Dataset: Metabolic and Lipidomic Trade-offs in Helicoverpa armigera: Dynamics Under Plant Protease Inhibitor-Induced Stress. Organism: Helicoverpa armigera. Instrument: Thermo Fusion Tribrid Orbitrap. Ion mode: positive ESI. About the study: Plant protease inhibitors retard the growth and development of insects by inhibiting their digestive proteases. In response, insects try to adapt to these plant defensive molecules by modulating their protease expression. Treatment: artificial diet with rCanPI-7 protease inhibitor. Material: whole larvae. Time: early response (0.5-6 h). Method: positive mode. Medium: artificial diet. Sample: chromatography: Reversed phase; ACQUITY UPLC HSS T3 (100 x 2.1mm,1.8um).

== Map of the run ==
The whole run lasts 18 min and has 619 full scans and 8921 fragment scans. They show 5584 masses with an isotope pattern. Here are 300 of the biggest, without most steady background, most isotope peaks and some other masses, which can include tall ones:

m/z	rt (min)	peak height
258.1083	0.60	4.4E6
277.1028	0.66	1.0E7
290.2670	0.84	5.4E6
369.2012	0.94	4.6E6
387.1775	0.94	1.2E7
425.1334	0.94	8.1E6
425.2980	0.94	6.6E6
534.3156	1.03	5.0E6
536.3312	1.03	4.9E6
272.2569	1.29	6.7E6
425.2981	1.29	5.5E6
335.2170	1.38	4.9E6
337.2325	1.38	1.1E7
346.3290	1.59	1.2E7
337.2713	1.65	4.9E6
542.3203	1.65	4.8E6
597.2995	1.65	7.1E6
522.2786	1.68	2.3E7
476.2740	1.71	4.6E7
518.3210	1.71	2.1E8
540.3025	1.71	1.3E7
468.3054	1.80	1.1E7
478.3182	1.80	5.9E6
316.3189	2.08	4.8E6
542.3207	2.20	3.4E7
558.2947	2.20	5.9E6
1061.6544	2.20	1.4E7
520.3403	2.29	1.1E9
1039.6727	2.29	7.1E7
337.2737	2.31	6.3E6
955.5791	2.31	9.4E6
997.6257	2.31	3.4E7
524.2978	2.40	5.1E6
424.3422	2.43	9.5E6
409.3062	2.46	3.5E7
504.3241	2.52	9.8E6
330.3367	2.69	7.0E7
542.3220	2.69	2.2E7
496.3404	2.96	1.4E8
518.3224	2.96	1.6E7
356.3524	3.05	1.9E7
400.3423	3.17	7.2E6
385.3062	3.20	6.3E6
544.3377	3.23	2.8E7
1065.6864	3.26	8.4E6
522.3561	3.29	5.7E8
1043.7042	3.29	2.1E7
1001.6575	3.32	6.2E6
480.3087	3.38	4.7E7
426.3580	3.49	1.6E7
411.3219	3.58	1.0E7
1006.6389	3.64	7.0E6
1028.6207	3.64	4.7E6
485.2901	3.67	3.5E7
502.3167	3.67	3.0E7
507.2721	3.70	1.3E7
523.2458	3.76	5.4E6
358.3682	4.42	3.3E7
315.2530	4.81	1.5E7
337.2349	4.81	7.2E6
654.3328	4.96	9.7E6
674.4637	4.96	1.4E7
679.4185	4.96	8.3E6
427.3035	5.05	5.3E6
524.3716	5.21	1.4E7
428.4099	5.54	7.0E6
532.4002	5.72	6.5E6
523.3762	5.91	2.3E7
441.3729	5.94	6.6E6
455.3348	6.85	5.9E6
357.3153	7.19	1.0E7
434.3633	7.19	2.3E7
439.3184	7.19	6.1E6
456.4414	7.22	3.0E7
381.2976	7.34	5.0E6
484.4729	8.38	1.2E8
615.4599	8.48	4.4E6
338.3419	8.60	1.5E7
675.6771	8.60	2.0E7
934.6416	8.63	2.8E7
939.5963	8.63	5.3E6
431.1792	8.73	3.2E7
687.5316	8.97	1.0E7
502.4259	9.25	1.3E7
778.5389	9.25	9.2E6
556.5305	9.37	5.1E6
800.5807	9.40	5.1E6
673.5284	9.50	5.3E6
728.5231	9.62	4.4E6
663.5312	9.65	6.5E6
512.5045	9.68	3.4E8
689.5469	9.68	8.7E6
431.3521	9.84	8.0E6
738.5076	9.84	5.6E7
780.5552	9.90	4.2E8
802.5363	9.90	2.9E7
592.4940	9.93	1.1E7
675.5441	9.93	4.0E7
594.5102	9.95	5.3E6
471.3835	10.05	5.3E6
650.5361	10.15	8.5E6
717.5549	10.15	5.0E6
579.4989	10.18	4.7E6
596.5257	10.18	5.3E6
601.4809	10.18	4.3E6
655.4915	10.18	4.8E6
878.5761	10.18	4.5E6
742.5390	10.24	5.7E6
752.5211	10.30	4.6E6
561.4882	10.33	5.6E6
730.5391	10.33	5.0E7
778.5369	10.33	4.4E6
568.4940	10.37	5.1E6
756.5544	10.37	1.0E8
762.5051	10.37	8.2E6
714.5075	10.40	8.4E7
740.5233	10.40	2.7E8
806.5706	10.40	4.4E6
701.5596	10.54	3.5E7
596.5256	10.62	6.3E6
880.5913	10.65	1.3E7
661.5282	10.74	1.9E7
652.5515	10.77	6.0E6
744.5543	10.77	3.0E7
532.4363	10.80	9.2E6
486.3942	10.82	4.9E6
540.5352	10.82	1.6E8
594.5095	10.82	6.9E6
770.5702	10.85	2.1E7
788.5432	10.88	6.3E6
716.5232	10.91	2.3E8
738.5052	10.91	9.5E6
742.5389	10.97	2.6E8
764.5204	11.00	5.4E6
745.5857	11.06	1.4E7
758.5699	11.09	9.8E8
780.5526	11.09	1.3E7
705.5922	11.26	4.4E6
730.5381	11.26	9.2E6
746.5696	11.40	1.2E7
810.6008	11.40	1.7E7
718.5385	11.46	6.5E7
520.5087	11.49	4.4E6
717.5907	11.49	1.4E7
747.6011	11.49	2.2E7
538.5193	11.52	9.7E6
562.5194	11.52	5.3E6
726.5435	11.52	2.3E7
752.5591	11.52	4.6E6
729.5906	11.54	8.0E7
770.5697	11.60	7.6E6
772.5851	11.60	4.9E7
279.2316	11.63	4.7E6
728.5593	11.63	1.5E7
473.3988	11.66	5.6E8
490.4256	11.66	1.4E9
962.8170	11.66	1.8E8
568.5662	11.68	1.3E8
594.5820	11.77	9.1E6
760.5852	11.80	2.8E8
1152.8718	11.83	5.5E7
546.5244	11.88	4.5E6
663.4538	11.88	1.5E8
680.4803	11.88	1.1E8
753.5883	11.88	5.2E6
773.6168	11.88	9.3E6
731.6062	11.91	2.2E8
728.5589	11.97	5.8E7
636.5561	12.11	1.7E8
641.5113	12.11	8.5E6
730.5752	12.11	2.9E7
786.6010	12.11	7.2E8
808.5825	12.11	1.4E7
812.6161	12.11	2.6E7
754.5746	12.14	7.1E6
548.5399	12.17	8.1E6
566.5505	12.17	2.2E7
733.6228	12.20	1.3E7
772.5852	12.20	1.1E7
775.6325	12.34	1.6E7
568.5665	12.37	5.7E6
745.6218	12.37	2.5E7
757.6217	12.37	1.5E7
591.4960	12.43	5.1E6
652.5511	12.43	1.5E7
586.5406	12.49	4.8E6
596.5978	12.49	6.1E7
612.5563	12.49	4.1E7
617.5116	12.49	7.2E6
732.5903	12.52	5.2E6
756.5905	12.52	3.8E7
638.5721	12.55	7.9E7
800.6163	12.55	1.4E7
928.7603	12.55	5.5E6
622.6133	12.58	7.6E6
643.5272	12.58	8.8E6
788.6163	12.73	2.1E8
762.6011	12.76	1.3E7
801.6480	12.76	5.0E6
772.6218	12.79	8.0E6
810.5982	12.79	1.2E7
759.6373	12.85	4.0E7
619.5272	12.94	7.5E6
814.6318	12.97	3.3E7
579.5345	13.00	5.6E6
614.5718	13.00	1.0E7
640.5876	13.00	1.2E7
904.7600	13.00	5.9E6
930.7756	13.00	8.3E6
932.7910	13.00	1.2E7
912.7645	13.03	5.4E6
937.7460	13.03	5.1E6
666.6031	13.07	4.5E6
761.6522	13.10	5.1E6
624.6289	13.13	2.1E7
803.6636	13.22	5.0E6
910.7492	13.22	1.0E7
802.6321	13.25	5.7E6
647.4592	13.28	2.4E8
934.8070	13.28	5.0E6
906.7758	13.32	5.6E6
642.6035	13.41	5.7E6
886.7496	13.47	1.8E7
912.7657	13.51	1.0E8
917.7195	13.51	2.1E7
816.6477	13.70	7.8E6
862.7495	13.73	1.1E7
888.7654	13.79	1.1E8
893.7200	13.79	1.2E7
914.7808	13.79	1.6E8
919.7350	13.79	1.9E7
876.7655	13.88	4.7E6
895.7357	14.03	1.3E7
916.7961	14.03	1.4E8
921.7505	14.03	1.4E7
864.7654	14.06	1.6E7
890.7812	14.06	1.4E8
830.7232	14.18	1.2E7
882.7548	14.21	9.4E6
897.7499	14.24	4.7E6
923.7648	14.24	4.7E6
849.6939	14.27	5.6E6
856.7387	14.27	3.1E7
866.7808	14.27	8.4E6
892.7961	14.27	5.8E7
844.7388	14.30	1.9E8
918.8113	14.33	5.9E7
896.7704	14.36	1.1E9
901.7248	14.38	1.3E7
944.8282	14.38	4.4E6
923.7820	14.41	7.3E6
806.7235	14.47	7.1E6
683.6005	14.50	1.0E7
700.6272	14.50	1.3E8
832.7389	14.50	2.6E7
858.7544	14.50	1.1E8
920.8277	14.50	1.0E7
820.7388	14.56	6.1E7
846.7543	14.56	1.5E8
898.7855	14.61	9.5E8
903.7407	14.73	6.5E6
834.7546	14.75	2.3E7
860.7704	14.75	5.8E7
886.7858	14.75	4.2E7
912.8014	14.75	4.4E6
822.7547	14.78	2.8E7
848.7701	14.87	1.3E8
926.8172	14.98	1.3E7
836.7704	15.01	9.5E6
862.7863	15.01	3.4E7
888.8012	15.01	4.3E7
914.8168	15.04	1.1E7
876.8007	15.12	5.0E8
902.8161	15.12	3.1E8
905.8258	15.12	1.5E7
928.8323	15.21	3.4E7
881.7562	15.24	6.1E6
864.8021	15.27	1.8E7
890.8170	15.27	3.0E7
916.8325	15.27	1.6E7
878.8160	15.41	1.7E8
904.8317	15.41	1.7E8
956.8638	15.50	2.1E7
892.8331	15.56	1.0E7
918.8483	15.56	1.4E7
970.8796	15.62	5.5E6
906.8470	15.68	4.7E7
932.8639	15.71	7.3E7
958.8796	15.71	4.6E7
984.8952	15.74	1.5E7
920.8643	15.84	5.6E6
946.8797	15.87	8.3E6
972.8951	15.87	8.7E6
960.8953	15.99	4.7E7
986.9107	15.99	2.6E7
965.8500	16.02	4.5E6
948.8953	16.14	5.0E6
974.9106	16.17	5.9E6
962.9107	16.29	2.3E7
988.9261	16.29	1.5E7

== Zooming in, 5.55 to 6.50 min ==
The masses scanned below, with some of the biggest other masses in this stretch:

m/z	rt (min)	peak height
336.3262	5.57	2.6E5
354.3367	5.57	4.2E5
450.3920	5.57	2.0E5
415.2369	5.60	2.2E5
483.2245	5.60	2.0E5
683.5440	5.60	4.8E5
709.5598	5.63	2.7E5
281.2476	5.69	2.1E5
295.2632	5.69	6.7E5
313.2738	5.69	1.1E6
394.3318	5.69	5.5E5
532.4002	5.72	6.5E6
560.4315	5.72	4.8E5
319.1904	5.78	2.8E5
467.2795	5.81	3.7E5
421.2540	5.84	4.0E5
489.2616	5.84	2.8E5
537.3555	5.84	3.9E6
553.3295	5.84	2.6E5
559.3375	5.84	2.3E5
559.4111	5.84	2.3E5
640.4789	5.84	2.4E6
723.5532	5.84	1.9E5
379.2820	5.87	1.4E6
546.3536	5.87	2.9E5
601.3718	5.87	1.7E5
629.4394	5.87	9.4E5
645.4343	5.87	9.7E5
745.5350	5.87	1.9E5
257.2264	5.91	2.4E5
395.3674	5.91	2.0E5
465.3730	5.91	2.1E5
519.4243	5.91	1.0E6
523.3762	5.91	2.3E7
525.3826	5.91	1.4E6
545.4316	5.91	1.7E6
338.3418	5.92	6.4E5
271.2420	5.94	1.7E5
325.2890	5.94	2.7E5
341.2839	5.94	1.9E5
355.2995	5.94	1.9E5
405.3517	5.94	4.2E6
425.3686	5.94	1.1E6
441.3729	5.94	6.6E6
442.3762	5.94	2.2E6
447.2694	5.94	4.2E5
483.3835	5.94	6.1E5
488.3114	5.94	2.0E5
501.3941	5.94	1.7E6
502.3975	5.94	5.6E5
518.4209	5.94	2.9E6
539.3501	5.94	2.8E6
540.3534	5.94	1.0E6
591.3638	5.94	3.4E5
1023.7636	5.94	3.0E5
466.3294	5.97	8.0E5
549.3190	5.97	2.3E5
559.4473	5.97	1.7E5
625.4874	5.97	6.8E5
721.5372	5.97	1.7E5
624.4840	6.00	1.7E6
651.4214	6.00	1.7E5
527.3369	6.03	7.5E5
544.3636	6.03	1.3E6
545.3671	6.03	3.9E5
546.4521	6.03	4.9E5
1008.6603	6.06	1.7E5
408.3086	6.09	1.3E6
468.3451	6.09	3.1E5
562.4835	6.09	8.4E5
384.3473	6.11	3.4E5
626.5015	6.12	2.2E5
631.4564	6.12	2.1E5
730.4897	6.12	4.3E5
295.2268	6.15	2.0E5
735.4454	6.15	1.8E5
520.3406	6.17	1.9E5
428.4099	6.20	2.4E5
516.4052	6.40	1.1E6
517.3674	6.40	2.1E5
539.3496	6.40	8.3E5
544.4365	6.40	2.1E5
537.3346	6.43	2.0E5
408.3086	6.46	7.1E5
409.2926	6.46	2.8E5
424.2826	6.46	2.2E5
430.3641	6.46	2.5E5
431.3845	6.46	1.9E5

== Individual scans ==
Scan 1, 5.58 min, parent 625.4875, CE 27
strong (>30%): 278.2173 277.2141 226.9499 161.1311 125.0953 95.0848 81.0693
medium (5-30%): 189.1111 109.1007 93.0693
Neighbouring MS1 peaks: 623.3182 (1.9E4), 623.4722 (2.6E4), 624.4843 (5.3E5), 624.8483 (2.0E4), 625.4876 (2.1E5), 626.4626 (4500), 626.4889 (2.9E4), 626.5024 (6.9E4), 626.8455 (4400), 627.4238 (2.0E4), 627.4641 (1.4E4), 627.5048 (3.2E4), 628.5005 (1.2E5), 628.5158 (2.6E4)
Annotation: Likely formula C36H62O7 ([M+NH4]+, ion C36H66NO7+). The selected precursor is its M+1 isotope peak.

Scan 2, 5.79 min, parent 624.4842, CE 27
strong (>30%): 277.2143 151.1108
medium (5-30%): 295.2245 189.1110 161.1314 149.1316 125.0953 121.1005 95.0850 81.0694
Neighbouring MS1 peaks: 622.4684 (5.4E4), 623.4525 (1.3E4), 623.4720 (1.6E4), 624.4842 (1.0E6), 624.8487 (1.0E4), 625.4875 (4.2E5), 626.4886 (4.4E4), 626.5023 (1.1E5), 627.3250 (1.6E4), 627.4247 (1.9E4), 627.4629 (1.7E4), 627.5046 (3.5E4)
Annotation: Tentative composition C36H66NO7+.
Assigned peaks: 295.2245 = C18H31O3+ | 277.2143 = C18H29O2+ | 189.1110 = C9H17O4+ | 161.1314 = C12H17+ | 151.1108 = C10H15O+ | 149.1316 = C11H17+ | 125.0953 = C8H13O+ | 121.1005 = C9H13+ | 95.0850 = C7H11+ | 81.0694 = C6H9+

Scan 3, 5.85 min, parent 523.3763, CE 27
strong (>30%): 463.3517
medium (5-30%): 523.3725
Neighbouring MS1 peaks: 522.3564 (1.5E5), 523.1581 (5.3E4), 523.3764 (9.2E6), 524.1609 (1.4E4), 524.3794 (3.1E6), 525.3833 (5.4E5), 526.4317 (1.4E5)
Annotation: Likely formula C32H52O4 ([M+Na]+, ion C32H52NaO4+). This scan alone may not settle the call.
Assigned peaks: 523.3725 = precursor | 463.3517 = C30H48NaO2+ loss of C2H4O2

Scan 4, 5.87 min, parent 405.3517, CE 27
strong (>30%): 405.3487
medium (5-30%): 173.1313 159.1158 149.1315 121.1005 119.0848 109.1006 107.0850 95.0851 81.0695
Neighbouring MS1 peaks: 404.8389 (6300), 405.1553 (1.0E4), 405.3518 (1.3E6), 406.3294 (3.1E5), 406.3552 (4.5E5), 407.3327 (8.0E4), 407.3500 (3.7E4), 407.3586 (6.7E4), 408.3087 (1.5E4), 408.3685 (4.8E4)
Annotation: Tentative composition C30H45+.
Assigned peaks: 405.3487 = precursor | 173.1313 = C13H17+ | 159.1158 = C12H15+ | 149.1315 = C11H17+ | 121.1005 = C9H13+ | 119.0848 = C9H11+ | 109.1006 = C8H13+ | 107.0850 = C8H11+ | 95.0851 = C7H11+ | 81.0695 = C6H9+

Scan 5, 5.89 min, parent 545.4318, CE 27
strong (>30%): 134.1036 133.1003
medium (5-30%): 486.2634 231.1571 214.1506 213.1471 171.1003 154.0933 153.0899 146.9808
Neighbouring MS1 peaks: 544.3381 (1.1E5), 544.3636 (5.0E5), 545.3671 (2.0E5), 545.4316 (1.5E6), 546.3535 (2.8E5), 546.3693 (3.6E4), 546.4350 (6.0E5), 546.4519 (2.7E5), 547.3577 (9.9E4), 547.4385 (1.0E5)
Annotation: Small ions: 171.1003 C9H15O3+, 133.1003 C10H13+.

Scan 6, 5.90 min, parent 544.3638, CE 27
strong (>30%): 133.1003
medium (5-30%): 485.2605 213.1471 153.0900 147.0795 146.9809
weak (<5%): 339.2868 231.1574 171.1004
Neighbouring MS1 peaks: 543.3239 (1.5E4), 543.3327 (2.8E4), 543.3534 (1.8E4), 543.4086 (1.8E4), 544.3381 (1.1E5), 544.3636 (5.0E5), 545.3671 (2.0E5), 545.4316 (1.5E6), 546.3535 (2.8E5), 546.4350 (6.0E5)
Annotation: Tentative composition C32H50NO6+.
Assigned peaks: 339.2868 = C21H39O3+ | 231.1574 = C12H23O4+ | 213.1471 = C12H21O3+ | 171.1004 = C9H15O3+ | 153.0900 = C9H13O2+ | 147.0795 = C10H11O+ | 133.1003 = C10H13+

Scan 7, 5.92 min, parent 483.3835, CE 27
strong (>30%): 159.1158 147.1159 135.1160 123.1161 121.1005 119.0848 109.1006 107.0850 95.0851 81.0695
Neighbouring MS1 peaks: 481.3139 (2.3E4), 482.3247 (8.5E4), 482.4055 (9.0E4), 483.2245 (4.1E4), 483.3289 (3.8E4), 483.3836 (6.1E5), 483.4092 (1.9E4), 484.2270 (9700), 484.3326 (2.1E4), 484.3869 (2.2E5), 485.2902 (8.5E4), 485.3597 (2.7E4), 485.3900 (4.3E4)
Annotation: Likely formula C32H50O3 ([M+H]+, ion C32H51O3+).
Assigned peaks: 159.1158 = C12H15+ | 147.1159 = C11H15+ | 135.1160 = C10H15+ | 123.1161 = C9H15+ | 121.1005 = C9H13+ | 119.0848 = C9H11+ | 109.1006 = C8H13+ | 107.0850 = C8H11+ | 95.0851 = C7H11+ | 81.0695 = C6H9+

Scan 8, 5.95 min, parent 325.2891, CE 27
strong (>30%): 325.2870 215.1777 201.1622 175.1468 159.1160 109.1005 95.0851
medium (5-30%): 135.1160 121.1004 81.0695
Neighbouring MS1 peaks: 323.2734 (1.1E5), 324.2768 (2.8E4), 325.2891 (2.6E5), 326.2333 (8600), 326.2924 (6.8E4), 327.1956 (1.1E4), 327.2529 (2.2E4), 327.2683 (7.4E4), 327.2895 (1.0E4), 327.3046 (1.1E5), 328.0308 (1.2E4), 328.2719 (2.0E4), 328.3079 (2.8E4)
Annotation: The ion is C24H37+.
Assigned peaks: 325.2870 = precursor | 215.1777 = C16H23+ | 201.1622 = C15H21+ | 175.1468 = C13H19+ | 159.1160 = C12H15+ | 135.1160 = C10H15+ | 121.1004 = C9H13+ | 109.1005 = C8H13+ | 95.0851 = C7H11+ | 81.0695 = C6H9+

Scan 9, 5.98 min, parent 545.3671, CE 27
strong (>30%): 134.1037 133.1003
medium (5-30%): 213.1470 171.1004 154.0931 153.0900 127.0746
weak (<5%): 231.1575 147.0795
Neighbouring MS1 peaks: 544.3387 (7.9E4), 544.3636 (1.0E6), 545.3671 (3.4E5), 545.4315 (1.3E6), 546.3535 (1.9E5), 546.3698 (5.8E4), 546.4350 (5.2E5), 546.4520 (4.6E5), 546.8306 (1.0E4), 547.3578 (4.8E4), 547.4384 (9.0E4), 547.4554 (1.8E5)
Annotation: Small ions: 171.1004 C9H15O3+, 133.1003 C10H13+, 127.0746 C7H11O2+. The spectrum may be mixed.

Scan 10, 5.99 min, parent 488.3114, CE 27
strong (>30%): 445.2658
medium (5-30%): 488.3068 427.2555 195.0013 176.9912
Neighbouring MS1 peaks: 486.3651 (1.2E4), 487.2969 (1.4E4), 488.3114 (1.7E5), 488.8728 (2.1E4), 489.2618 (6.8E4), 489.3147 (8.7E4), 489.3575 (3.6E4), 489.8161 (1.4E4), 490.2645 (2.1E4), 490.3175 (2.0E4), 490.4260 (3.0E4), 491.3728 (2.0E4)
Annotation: Probably LPE O-18:1, C23H48NO6P, as [M+Na]+.
Assigned peaks: 488.3068 = precursor | 445.2658 = C21H43NaO6P+ loss of C2H5N | 427.2555 = C21H41NaO5P+ loss of C2H7NO | 195.0013 = C3H9NaO6P+ | 176.9912 = C3H7NaO5P+

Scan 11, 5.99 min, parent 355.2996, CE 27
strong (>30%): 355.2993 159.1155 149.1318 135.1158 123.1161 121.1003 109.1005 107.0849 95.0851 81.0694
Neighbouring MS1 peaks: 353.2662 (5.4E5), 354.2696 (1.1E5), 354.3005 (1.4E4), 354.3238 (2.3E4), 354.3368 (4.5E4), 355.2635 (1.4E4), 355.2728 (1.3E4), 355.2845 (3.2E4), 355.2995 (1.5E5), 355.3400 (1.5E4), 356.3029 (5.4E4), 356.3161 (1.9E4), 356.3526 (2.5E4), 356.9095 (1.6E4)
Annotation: The ion is C25H39O+.
Assigned peaks: 355.2993 = precursor | 159.1155 = C12H15+ | 149.1318 = C11H17+ | 135.1158 = C10H15+ | 123.1161 = C9H15+ | 121.1003 = C9H13+ | 109.1005 = C8H13+ | 107.0849 = C8H11+ | 95.0851 = C7H11+ | 81.0694 = C6H9+

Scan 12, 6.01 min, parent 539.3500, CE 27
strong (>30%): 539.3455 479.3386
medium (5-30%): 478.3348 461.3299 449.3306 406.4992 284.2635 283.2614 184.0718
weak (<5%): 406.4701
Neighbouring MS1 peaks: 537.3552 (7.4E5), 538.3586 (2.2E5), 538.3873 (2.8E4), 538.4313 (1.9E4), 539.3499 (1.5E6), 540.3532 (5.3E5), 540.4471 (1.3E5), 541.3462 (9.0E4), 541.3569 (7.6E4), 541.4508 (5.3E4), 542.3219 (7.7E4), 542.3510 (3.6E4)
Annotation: The ion is C32H52KO4+. Another ion of the same compound would help confirm this.

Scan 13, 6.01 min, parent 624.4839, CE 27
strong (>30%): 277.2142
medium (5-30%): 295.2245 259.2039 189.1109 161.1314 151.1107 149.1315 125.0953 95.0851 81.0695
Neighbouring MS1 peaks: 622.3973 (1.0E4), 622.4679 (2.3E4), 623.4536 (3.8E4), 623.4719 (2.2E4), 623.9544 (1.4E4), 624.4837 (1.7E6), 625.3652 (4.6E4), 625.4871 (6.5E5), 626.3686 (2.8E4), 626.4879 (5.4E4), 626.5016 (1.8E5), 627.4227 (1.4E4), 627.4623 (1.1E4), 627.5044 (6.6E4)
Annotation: Tentative composition C36H66NO7+.
Assigned peaks: 295.2245 = C18H31O3+ | 277.2142 = C18H29O2+ | 259.2039 = C18H27O+ | 189.1109 = C9H17O4+ | 161.1314 = C12H17+ | 151.1107 = C10H15O+ | 149.1315 = C11H17+ | 125.0953 = C8H13O+ | 95.0851 = C7H11+ | 81.0695 = C6H9+

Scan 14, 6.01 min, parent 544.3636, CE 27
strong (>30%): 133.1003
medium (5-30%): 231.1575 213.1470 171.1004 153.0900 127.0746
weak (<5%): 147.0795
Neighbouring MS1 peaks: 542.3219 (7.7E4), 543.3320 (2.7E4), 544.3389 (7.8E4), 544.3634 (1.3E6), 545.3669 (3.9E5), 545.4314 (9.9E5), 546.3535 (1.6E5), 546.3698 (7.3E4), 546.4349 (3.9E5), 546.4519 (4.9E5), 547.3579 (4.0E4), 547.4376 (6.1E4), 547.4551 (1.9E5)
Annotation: Tentative composition C32H50NO6+.
Assigned peaks: 231.1575 = C12H23O4+ | 213.1470 = C12H21O3+ | 171.1004 = C9H15O3+ | 153.0900 = C9H13O2+ | 147.0795 = C10H11O+ | 133.1003 = C10H13+ | 127.0746 = C7H11O2+

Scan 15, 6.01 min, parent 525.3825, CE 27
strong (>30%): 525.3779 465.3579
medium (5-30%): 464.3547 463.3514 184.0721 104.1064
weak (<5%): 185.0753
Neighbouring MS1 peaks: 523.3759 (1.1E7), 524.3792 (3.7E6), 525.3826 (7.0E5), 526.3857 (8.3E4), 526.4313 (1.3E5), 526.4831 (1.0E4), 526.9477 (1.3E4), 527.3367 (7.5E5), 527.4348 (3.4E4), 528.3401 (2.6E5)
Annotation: The ion is C32H52NaO4+. The selected precursor is its M+2 isotope peak.

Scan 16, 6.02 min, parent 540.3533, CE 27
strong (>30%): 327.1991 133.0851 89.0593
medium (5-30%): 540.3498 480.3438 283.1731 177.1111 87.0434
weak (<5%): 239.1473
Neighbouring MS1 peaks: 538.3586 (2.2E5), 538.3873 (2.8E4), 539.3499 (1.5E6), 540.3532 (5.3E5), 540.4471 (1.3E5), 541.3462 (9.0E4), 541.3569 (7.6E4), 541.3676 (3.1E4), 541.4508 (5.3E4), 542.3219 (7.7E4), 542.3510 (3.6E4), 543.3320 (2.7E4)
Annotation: Formula candidates: C29H50NO8+, score 0.86. If C29H50NO8+: peaks explained: 327.1991 C14H31O8+, 283.1731 C12H27O7+, 239.1473 C10H23O6+, 87.0434 C4H7O2+.

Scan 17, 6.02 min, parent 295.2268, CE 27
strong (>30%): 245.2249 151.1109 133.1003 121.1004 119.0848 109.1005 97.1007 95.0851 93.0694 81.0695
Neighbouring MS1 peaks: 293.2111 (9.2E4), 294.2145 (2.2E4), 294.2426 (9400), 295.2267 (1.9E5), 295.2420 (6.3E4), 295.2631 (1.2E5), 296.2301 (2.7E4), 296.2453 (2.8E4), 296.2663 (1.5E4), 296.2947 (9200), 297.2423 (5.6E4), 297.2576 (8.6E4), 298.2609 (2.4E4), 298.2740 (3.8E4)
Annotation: The ion is C18H31O3+.
Assigned peaks: 151.1109 = C10H15O+ | 133.1003 = C10H13+ | 121.1004 = C9H13+ | 119.0848 = C9H11+ | 109.1005 = C8H13+ | 97.1007 = C7H13+ | 95.0851 = C7H11+ | 93.0694 = C7H9+ | 81.0695 = C6H9+

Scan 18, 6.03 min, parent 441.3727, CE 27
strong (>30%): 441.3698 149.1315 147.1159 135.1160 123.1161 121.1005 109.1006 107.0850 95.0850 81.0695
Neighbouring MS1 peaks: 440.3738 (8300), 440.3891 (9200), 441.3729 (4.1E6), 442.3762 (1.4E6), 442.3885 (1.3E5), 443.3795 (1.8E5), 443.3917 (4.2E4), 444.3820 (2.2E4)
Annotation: The ion is C30H49O2+.
Assigned peaks: 441.3698 = precursor | 149.1315 = C11H17+ | 147.1159 = C11H15+ | 135.1160 = C10H15+ | 123.1161 = C9H15+ | 121.1005 = C9H13+ | 109.1006 = C8H13+ | 107.0850 = C8H11+ | 95.0850 = C7H11+ | 81.0695 = C6H9+

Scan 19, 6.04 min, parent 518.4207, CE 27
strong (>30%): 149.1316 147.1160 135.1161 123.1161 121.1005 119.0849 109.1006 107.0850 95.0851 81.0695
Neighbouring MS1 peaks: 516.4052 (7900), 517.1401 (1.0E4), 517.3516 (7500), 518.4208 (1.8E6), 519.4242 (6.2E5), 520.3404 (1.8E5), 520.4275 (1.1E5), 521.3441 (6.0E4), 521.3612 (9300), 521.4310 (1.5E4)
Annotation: Elutes with scan 3, and the two masses fit one molecule, C32H52O4, as [M+Na]+ there and [M+NH4]+ here. So this ion is probably C32H56NO4+.
Assigned peaks: 149.1316 = C11H17+ | 147.1160 = C11H15+ | 135.1161 = C10H15+ | 123.1161 = C9H15+ | 121.1005 = C9H13+ | 119.0849 = C9H11+ | 109.1006 = C8H13+ | 107.0850 = C8H11+ | 95.0851 = C7H11+ | 81.0695 = C6H9+

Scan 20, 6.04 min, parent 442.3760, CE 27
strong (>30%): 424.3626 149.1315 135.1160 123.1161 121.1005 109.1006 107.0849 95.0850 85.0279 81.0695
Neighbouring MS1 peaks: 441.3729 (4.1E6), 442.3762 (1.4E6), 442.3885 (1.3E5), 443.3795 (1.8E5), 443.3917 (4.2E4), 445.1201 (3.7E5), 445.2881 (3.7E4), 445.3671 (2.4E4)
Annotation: The ion is C30H49O2+. Likely class: Prenol lipids. The selected precursor is its M+1 isotope peak.

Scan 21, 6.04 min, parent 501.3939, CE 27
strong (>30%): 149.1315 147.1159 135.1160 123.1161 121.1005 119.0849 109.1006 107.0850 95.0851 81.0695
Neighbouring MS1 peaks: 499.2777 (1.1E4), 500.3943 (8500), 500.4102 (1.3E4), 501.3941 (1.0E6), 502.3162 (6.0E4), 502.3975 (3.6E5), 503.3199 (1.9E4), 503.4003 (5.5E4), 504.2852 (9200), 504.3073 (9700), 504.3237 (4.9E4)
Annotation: Appears at about the same time as scan 3, and together they fit one molecule, C32H52O4, as [M+Na]+ there and [M+H]+ here. That would make the ion C32H53O4+.
Assigned peaks: 149.1315 = C11H17+ | 147.1159 = C11H15+ | 135.1160 = C10H15+ | 123.1161 = C9H15+ | 121.1005 = C9H13+ | 119.0849 = C9H11+ | 109.1006 = C8H13+ | 107.0850 = C8H11+ | 95.0851 = C7H11+ | 81.0695 = C6H9+

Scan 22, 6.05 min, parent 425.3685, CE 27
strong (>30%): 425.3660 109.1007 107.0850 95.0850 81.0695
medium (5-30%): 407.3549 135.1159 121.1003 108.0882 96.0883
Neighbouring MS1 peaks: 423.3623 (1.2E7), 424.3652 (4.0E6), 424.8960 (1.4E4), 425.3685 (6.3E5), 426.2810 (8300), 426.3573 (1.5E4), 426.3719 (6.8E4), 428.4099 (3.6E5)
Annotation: Neutral losses: H2O to 407.3549. Small ions: 135.1159 C10H15+, 121.1003 C9H13+, 109.1007 C8H13+, 107.0850 C8H11+, 95.0850 C7H11+, 81.0695 C6H9+.

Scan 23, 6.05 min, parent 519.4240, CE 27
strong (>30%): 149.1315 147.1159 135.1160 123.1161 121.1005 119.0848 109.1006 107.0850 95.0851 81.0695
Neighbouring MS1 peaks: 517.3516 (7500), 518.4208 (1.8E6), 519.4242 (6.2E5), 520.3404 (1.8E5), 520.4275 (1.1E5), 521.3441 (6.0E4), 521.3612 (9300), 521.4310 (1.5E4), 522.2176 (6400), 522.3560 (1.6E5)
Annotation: Likely formula C32H52O4 ([M+NH4]+, ion C32H56NO4+). The selected precursor is its M+1 isotope peak.

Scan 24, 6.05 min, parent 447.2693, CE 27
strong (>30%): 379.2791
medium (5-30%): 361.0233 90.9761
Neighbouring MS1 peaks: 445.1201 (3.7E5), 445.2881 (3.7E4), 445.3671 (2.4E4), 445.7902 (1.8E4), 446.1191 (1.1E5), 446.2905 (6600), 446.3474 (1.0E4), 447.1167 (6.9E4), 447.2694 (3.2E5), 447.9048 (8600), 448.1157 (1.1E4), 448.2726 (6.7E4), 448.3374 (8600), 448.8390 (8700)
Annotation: Formula candidates: C21H39N2O8+, score 0.21.

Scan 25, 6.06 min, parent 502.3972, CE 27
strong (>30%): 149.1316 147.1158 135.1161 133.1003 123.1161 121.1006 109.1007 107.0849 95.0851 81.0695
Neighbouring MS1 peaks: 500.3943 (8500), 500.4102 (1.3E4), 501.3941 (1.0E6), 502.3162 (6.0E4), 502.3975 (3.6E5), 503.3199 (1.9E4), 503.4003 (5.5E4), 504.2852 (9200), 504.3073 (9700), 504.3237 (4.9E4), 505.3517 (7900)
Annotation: The ion is C32H53O4+. The selected precursor is its M+1 isotope peak.

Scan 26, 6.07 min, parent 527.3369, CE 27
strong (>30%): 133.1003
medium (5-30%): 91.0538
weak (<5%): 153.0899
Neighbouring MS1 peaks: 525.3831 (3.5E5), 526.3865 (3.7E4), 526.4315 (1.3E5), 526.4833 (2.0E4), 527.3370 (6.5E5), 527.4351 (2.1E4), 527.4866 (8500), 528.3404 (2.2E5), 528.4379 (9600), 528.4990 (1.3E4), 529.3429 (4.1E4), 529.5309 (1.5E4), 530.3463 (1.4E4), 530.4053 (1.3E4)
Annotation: Appears at about the same time as scan 6, and together they fit one molecule, C32H46O6, as [M+NH4]+ there and [M+H]+ here. So this ion is probably C32H47O6+.
Assigned peaks: 153.0899 = C9H13O2+ | 133.1003 = C10H13+ | 91.0538 = C7H7+

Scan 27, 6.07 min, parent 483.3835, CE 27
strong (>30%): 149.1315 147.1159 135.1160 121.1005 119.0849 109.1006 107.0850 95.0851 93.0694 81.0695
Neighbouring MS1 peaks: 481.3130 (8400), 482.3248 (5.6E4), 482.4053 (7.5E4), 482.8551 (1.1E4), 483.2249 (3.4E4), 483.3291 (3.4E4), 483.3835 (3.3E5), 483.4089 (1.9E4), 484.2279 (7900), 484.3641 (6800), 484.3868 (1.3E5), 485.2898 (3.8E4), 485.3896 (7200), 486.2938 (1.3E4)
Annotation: Likely formula C32H50O3 ([M+H]+, ion C32H51O3+).
Assigned peaks: 149.1315 = C11H17+ | 147.1159 = C11H15+ | 135.1160 = C10H15+ | 121.1005 = C9H13+ | 119.0849 = C9H11+ | 109.1006 = C8H13+ | 107.0850 = C8H11+ | 95.0851 = C7H11+ | 93.0694 = C7H9+ | 81.0695 = C6H9+

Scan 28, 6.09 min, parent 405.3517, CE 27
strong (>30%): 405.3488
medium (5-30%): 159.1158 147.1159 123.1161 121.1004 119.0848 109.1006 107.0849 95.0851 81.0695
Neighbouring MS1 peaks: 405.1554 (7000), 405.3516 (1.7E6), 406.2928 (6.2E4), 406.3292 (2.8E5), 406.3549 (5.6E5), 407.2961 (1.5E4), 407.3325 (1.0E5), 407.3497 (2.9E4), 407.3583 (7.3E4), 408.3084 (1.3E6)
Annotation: The ion is C30H45+.
Assigned peaks: 405.3488 = precursor | 159.1158 = C12H15+ | 147.1159 = C11H15+ | 123.1161 = C9H15+ | 121.1004 = C9H13+ | 119.0848 = C9H11+ | 109.1006 = C8H13+ | 107.0849 = C8H11+ | 95.0851 = C7H11+ | 81.0695 = C6H9+

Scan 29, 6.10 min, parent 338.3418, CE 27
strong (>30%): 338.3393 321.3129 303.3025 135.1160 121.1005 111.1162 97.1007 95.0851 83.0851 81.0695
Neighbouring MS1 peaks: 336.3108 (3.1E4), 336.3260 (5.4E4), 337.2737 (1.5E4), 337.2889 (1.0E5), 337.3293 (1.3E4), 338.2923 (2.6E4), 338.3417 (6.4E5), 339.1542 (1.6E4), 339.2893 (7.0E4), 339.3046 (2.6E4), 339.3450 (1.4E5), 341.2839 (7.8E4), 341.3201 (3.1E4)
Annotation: The ion is C22H44NO+.
Assigned peaks: 338.3393 = precursor | 321.3129 = C22H41O+ loss of NH3 | 303.3025 = C22H39+ loss of H2O + NH3 | 135.1160 = C10H15+ | 121.1005 = C9H13+ | 111.1162 = C8H15+ | 97.1007 = C7H13+ | 95.0851 = C7H11+ | 83.0851 = C6H11+ | 81.0695 = C6H9+

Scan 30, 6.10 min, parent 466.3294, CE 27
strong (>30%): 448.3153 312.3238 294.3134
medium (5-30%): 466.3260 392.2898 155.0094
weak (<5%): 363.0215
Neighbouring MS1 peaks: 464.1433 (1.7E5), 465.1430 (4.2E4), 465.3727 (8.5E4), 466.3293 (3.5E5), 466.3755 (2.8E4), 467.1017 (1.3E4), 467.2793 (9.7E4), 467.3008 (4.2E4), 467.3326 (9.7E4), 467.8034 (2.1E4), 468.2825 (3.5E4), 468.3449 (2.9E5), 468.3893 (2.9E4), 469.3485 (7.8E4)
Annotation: Comes out with scan 10, and together they fit one molecule, C23H48NO6P, as [M+Na]+ there and [M+H]+ here. So this ion is probably C23H49NO6P+.
Assigned peaks: 466.3260 = precursor | 448.3153 = C23H47NO5P+ loss of H2O | 392.2898 = C20H43NO4P+ loss of C3H6O2 | 312.3238 = C20H42NO+ | 294.3134 = C20H40N+ | 155.0094 = C3H8O5P+

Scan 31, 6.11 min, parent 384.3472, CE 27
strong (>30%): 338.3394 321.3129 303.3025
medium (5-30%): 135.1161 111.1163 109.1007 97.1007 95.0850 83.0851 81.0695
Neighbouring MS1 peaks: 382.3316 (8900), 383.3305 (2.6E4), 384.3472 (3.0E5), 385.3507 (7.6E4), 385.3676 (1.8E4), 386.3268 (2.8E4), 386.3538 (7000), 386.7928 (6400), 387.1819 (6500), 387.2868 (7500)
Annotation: Likely formula C23H45NO3 ([M+H]+, ion C23H46NO3+).
Possible structures for C23H45NO3 [M+H]+ (probability): 23-amino-23-oxotricosanoic acid, NC(=O)CCCCCCCCCCCCCCCCCCCCCC(=O)O (14%) | none of these (86%)
Assigned peaks: 338.3394 = C22H44NO+ loss of CH2O2 | 321.3129 = C22H41O+ loss of CH5NO2 | 303.3025 = C22H39+ | 135.1161 = C10H15+ | 111.1163 = C8H15+ | 109.1007 = C8H13+ | 97.1007 = C7H13+ | 95.0850 = C7H11+ | 83.0851 = C6H11+ | 81.0695 = C6H9+

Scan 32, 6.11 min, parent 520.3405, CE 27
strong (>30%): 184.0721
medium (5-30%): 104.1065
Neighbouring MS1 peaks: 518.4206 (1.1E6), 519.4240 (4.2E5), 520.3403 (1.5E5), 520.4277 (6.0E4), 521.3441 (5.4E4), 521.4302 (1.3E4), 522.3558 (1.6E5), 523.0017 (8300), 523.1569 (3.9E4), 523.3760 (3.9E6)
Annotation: [M+H]+ of LPC 18:2, C26H50NO7P (rule-based lipid annotation).
Assigned peaks: 184.0721 = C5H15NO4P+ | 104.1065 = C5H14NO+

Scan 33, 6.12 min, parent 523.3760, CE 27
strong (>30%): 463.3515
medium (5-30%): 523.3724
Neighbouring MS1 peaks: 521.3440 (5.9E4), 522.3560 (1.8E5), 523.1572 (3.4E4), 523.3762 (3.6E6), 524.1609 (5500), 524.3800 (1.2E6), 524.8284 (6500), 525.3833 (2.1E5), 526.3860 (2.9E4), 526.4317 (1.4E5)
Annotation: Likely formula C32H52O4 ([M+Na]+, ion C32H52NaO4+).
Assigned peaks: 523.3724 = precursor | 463.3515 = C30H48NaO2+ loss of C2H4O2

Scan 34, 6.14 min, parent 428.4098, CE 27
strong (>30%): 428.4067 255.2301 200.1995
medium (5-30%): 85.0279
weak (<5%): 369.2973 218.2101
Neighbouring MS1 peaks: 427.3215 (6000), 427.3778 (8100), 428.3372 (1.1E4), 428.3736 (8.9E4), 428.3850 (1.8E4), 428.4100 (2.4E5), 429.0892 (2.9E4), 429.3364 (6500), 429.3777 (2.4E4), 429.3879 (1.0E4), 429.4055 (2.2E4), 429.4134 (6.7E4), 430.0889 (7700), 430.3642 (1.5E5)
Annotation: Tentative composition C26H54NO3+.
Assigned peaks: 428.4067 = precursor | 255.2301 = C16H31O2+ | 218.2101 = C12H28NO2+ | 200.1995 = C12H26NO+ | 85.0279 = C4H5O2+

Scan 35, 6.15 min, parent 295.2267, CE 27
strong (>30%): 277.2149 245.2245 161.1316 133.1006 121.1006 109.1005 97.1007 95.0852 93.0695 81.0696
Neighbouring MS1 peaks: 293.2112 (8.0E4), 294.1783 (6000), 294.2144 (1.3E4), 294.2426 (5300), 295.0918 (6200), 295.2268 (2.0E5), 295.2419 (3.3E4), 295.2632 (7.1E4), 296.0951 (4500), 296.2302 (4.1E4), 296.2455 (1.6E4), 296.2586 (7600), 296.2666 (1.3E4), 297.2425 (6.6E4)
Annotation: The ion is C18H31O3+.
Assigned peaks: 277.2149 = C18H29O2+ loss of H2O | 161.1316 = C12H17+ | 133.1006 = C10H13+ | 121.1006 = C9H13+ | 109.1005 = C8H13+ | 97.1007 = C7H13+ | 95.0852 = C7H11+ | 93.0695 = C7H9+ | 81.0696 = C6H9+

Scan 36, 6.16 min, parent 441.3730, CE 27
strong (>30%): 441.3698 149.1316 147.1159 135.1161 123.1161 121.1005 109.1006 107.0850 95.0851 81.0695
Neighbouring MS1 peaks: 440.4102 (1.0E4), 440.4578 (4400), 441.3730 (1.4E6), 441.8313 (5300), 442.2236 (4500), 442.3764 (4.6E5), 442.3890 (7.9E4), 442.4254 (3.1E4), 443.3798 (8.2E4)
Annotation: The ion is C30H49O2+.
Assigned peaks: 441.3698 = precursor | 149.1316 = C11H17+ | 147.1159 = C11H15+ | 135.1161 = C10H15+ | 123.1161 = C9H15+ | 121.1005 = C9H13+ | 109.1006 = C8H13+ | 107.0850 = C8H11+ | 95.0851 = C7H11+ | 81.0695 = C6H9+

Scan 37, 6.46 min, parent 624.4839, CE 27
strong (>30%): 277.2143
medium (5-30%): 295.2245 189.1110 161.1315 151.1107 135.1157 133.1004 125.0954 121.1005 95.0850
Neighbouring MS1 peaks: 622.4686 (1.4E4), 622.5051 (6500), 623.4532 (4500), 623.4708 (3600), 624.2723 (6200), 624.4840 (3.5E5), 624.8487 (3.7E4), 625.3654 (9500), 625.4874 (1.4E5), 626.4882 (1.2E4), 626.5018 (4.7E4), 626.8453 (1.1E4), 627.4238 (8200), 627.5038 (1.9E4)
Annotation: Tentative composition C36H66NO7+.
Assigned peaks: 295.2245 = C18H31O3+ | 277.2143 = C18H29O2+ | 189.1110 = C9H17O4+ | 161.1315 = C12H17+ | 151.1107 = C10H15O+ | 135.1157 = C10H15+ | 133.1004 = C10H13+ | 125.0954 = C8H13O+ | 121.1005 = C9H13+ | 95.0850 = C7H11+

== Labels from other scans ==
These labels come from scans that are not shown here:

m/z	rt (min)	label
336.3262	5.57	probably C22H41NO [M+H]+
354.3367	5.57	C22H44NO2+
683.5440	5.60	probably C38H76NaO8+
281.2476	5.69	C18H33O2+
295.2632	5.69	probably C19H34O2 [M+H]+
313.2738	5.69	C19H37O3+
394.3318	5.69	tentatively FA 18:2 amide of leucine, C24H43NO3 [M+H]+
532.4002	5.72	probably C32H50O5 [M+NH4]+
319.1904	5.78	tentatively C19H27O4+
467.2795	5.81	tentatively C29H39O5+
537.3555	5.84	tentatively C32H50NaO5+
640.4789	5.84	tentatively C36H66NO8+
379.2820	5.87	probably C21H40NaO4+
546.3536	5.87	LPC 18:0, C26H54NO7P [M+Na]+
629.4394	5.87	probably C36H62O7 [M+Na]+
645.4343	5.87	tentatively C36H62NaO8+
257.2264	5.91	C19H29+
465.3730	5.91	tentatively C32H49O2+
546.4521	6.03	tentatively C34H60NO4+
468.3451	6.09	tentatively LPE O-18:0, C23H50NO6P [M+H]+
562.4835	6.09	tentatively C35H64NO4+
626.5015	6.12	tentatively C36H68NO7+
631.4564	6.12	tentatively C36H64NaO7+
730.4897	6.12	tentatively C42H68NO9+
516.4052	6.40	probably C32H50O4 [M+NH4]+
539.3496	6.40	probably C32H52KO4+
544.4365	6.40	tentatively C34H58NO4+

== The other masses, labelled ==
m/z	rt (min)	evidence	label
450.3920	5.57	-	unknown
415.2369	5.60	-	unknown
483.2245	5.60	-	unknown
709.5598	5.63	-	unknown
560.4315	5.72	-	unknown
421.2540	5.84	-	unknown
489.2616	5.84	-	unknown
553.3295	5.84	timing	probably [M+K]+ of the molecule that gives 537.3555 (tentatively C32H50O5)
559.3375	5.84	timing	probably [M+2Na-H]+ of the molecule that gives 537.3555 (tentatively C32H50O5)
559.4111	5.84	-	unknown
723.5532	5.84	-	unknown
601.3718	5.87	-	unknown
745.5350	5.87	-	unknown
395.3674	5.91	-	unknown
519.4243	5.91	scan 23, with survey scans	probably an isotope peak of 518.4209
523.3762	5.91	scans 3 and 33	probably C32H52O4 [M+Na]+
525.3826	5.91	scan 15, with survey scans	probably an isotope peak of 523.3762
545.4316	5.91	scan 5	unknown
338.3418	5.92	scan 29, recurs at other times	C22H44NO+ (perhaps background, or a peak's tail)
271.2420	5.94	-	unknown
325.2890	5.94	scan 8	C24H37+
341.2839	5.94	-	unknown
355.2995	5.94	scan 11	C25H39O+
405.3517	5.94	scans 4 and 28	tentatively C30H45+
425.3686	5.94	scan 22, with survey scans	probably an isotope peak of 423.3623
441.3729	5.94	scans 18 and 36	C30H49O2+
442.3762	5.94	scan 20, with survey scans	probably an isotope peak of 441.3729
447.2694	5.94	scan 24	unknown
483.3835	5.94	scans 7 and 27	probably C32H50O3 [M+H]+
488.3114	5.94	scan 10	likely LPE O-18:1, C23H48NO6P [M+Na]+
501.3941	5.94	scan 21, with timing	probably [M+H]+ of the molecule that gives 523.3762 (C32H52O4)
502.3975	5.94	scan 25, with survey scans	probably an isotope peak of 501.3941
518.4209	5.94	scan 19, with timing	probably [M+NH4]+ of the molecule that gives 523.3762 (C32H52O4)
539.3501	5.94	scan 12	probably C32H52KO4+
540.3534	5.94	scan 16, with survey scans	probably an isotope peak of 537.3555
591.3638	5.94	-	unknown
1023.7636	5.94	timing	probably [2M+Na]+ of the molecule that gives 523.3762 (C32H52O4)
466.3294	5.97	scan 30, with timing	probably [M+H]+ of the molecule that gives 488.3114 (likely LPE O-18:1)
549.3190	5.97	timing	probably [M+Na]+ of the molecule that gives 527.3369 (C32H46O6)
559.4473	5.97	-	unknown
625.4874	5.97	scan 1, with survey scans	probably an isotope peak of 624.4840
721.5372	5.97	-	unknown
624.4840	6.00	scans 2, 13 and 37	tentatively C36H66NO7+
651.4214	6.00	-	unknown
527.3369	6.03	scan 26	probably C32H46O6 [M+H]+
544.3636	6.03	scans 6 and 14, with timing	probably [M+NH4]+ of the molecule that gives 527.3369 (C32H46O6)
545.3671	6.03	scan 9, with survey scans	probably an isotope peak of 544.3636
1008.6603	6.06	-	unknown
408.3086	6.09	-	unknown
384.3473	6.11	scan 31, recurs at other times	probably C23H45NO3 [M+H]+ (perhaps background, or a peak's tail)
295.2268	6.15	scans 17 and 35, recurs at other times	C18H31O3+ (perhaps background, or a peak's tail)
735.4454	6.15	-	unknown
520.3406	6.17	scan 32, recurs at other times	LPC 18:2, C26H50NO7P [M+H]+ (perhaps background, or a peak's tail)
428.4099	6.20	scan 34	tentatively C26H54NO3+
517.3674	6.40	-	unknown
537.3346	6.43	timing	probably [M+K]+ of the molecule that gives 516.4052 (C32H50O4)
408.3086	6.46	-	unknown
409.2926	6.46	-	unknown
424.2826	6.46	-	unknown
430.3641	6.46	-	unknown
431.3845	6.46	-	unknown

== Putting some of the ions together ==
- At 5.84 min, 3 masses probably come from one molecule, C32H50O5: 537.3555 [M+Na]+, 553.3295 [M+K]+ and 559.3375 [M+2Na-H]+.
- At 5.91 min, 4 masses probably come from one molecule, C32H52O4: 523.3762 [M+Na]+, 501.3941 [M+H]+, 518.4209 [M+NH4]+ and 1023.7636 [2M+Na]+.
- At 5.94 min, 2 masses probably come from one molecule, likely LPE O-18:1 (C23H48NO6P): 488.3114 [M+Na]+ and 466.3294 [M+H]+.
- At 6.03 min, 3 masses probably come from one molecule, C32H46O6: 527.3369 [M+H]+, 549.3190 [M+Na]+ and 544.3636 [M+NH4]+.
- At 6.40 min, 2 masses probably come from one molecule, C32H50O4: 516.4052 [M+NH4]+ and 537.3346 [M+K]+.